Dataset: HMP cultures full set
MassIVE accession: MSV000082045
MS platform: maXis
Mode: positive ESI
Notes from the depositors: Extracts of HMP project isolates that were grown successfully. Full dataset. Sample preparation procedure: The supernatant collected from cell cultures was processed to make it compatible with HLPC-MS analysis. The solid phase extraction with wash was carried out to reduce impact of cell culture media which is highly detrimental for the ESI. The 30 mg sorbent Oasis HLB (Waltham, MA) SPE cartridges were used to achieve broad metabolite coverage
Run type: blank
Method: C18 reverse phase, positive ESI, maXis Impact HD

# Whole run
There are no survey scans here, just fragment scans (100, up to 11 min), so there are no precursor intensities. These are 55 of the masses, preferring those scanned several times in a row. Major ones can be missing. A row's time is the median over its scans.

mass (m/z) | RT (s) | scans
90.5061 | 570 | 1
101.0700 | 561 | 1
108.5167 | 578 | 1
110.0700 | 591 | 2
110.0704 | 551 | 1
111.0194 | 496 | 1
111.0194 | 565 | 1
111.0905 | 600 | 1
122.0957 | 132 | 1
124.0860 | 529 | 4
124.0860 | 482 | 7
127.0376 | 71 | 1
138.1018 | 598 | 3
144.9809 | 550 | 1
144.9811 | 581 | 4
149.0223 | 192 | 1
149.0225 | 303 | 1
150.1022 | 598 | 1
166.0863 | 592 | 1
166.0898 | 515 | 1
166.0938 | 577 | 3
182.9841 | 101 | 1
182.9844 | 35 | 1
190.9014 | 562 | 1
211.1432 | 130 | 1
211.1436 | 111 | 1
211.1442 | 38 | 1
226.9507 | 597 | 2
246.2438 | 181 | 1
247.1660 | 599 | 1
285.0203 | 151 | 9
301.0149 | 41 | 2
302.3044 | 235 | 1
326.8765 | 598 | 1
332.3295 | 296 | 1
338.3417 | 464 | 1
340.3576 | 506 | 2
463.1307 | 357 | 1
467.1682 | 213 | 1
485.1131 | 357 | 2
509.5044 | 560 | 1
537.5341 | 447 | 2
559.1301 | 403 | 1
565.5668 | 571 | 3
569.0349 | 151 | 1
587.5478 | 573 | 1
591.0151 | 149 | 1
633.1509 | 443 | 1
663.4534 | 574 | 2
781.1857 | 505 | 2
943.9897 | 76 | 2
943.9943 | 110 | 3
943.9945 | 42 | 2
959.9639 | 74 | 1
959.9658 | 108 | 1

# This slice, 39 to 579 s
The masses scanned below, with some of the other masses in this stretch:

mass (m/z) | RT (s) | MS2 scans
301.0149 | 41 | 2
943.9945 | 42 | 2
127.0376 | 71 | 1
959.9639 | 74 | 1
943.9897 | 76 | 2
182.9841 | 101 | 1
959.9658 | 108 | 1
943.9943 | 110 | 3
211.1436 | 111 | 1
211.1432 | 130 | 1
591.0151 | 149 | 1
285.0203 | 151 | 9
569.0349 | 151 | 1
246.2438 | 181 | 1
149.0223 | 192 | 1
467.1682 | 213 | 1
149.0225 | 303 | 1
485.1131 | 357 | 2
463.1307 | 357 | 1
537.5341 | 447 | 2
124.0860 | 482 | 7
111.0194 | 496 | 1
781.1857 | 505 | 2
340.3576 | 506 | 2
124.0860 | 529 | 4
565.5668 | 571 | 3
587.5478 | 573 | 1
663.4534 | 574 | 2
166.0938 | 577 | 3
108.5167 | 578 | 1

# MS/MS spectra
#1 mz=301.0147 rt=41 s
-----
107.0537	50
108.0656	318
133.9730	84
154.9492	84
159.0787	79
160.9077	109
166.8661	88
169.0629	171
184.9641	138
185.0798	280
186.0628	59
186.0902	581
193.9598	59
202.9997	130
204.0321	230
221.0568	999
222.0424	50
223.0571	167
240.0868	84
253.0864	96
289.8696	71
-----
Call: Precursor loses SO3 to 221.0568.

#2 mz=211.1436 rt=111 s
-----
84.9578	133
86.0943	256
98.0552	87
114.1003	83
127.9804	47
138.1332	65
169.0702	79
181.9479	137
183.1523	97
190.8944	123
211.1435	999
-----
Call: C11H19N2O2+; most likely C11H18N2O2 as [M+H]+. No structure assigned.

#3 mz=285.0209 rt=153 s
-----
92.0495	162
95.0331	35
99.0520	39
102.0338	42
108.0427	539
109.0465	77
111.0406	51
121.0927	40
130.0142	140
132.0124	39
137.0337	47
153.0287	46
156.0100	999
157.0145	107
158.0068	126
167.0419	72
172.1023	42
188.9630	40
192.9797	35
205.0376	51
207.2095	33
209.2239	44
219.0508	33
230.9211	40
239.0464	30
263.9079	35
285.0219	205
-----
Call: [M+H]+ of C10H9ClN4O2S, probably Sulfachloropyridazine, Nc1ccc(S(=O)(=O)Nc2ccc(Cl)nn2)cc1.
Chance of each structure for C10H9ClN4O2S [M+H]+: 0.87 Sulfachloropyridazine, Nc1ccc(S(=O)(=O)Nc2ccc(Cl)nn2)cc1; 0.04 Sulfaclozine, Nc1ccc(S(=O)(=O)Nc2cncc(Cl)n2)cc1; 0.09 not listed
Peaks: 92.0495 = C6H6N+ (piece *c1ccc(N)cc1); 102.0338 = C7H4N+; 108.0427 = C4H4N4+•; 137.0337 = C6H5N2O2+; 156.0100 = C6H6NO2S+ (piece *S(=O)(=O)c1ccc(N)cc1); 188.9630 = C4H2ClN4OS+; 285.0219 = C10H10ClN4O2S+ precursor

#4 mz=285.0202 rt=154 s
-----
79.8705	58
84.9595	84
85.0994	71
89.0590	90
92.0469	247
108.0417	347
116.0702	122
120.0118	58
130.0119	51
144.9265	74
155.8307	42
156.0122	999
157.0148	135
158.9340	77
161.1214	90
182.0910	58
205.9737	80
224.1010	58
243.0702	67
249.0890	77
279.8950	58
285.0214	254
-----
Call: The ion is C10H10ClN4O2S+. This scan alone may not settle the call.

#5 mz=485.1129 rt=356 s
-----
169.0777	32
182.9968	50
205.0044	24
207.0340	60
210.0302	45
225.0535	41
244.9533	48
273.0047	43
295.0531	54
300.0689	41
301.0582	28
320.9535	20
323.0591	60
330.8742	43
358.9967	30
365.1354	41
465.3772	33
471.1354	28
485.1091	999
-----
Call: Tentative composition C23H21F3N2NaO3S+. This ion alone may not settle the call.
Peaks: 300.0689 = C16H14NO3S+; 365.1354 = C20H20F3O3+; 485.1091 = C23H21F3N2NaO3S+ precursor

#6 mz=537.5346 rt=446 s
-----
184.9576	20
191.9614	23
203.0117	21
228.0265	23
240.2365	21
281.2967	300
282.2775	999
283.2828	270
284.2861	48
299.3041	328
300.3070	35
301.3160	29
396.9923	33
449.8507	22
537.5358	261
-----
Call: [M+H]+ of C34H68N2O2; a weak lead is N-[2-(hexadecanoylamino)ethyl]hexadecanamide, CCCCCCCCCCCCCCCC(=O)NCCNC(=O)CCCCCCCCCCCCCCC or something close to it. This scan alone may not settle the call.
Peaks: 282.2775 = C18H36NO+; 299.3041 = C18H39N2O+; 537.5358 = C34H69N2O2+ precursor

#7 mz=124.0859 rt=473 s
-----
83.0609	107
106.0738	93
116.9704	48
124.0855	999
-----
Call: The ion is C6H10N3+. This scan alone may not settle the call.

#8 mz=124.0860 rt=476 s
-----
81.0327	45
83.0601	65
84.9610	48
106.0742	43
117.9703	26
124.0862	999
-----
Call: Tentative composition C6H10N3+. This scan alone may not settle the call.

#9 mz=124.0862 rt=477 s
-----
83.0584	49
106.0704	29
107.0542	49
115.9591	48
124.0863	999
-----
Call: Tentative composition C6H10N3+. This scan alone may not settle the call.

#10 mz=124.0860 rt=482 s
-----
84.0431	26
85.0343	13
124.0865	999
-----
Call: The ion is C6H10N3+. This scan alone may not settle the call.

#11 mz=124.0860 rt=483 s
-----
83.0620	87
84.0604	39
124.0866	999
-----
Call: The ion is C6H10N3+. This scan alone may not settle the call.

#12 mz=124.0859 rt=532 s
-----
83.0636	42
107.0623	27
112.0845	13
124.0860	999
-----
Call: The ion is C6H10N3+. This scan alone may not settle the call.

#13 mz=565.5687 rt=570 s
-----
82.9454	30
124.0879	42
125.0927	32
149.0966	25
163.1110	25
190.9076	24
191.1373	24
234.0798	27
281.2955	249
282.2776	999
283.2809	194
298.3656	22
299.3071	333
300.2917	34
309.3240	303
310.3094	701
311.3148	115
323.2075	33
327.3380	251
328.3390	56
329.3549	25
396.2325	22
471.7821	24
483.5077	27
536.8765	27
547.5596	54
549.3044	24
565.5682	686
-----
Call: [M+H]+ of C36H72N2O2; probably N-[2-(hexadecanoylamino)ethyl]octadecanamide, CCCCCCCCCCCCCCCCCC(=O)NCCNC(=O)CCCCCCCCCCCCCCC or a near isomer.
Peaks: 281.2955 = C18H37N2+; 282.2776 = C18H36NO+; 299.3071 = C18H39N2O+; 309.3240 = C20H41N2+; 310.3094 = C20H40NO+; 327.3380 = C20H43N2O+; 565.5682 = C36H73N2O2+ precursor

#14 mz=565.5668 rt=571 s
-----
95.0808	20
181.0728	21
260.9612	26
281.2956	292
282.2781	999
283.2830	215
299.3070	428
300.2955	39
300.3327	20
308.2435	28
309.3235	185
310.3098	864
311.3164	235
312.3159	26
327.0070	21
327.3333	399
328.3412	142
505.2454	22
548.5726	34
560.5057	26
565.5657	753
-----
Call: [M+H]+ of C36H72N2O2; probably N-[2-(hexadecanoylamino)ethyl]octadecanamide, CCCCCCCCCCCCCCCCCC(=O)NCCNC(=O)CCCCCCCCCCCCCCC or a near isomer.
Peaks: 281.2956 = C18H37N2+; 282.2781 = C18H36NO+; 299.3070 = C18H39N2O+; 309.3235 = C20H41N2+; 310.3098 = C20H40NO+; 565.5657 = C36H73N2O2+ precursor

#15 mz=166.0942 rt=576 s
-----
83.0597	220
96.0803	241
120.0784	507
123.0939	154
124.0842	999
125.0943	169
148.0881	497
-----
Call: Precursor loses C2H2O to 124.0842. Fragments with one fitting formula: 96.0803 C6H10N+, 83.0597 C4H7N2+.

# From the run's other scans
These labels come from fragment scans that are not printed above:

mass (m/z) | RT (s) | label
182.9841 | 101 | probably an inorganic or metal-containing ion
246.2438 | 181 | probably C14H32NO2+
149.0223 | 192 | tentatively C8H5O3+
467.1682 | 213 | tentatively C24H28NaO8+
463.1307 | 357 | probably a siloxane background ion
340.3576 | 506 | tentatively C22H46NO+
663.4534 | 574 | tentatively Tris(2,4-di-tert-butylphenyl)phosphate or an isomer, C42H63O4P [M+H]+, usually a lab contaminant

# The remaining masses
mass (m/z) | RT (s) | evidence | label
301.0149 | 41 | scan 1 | unassigned
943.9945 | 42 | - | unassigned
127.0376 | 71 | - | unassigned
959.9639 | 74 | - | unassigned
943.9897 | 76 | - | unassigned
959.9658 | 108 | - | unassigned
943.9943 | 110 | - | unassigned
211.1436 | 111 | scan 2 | probably C11H18N2O2 [M+H]+
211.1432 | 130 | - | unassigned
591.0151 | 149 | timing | probably [2M+Na]+ of the molecule that gives 285.0203 (likely Sulfachloropyridazine), often an added standard
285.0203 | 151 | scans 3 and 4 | likely Sulfachloropyridazine, C10H9ClN4O2S [M+H]+, often an added standard
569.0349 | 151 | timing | probably [2M+H]+ of the molecule that gives 285.0203 (likely Sulfachloropyridazine), often an added standard
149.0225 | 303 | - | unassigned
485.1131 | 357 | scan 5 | tentatively C23H21F3N2NaO3S+
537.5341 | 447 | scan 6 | tentatively N-[2-(hexadecanoylamino)ethyl]hexadecanamide or an isomer, C34H68N2O2 [M+H]+, usually a lab contaminant
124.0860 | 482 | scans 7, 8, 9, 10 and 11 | probably C6H10N3+
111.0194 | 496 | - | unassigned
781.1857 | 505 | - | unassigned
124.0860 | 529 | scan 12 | probably C6H10N3+
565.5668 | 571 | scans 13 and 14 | likely N-[2-(hexadecanoylamino)ethyl]octadecanamide or an isomer, C36H72N2O2 [M+H]+, usually a lab contaminant
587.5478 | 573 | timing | probably [M+Na]+ of the molecule that gives 565.5668 (likely N-[2-(hexadecanoylamino)ethyl]octadecanamide or an isomer), usually a lab contaminant
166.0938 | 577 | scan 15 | unassigned
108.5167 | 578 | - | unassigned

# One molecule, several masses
- At 151 s, 3 masses probably come from one molecule, likely Sulfachloropyridazine (C10H9ClN4O2S), often an added standard: 285.0203 [M+H]+, 569.0349 [2M+H]+ and 591.0151 [2M+Na]+.
- At 571 s, 2 masses probably come from one molecule, likely N-[2-(hexadecanoylamino)ethyl]octadecanamide or an isomer (C36H72N2O2), usually a lab contaminant: 565.5668 [M+H]+ and 587.5478 [M+Na]+.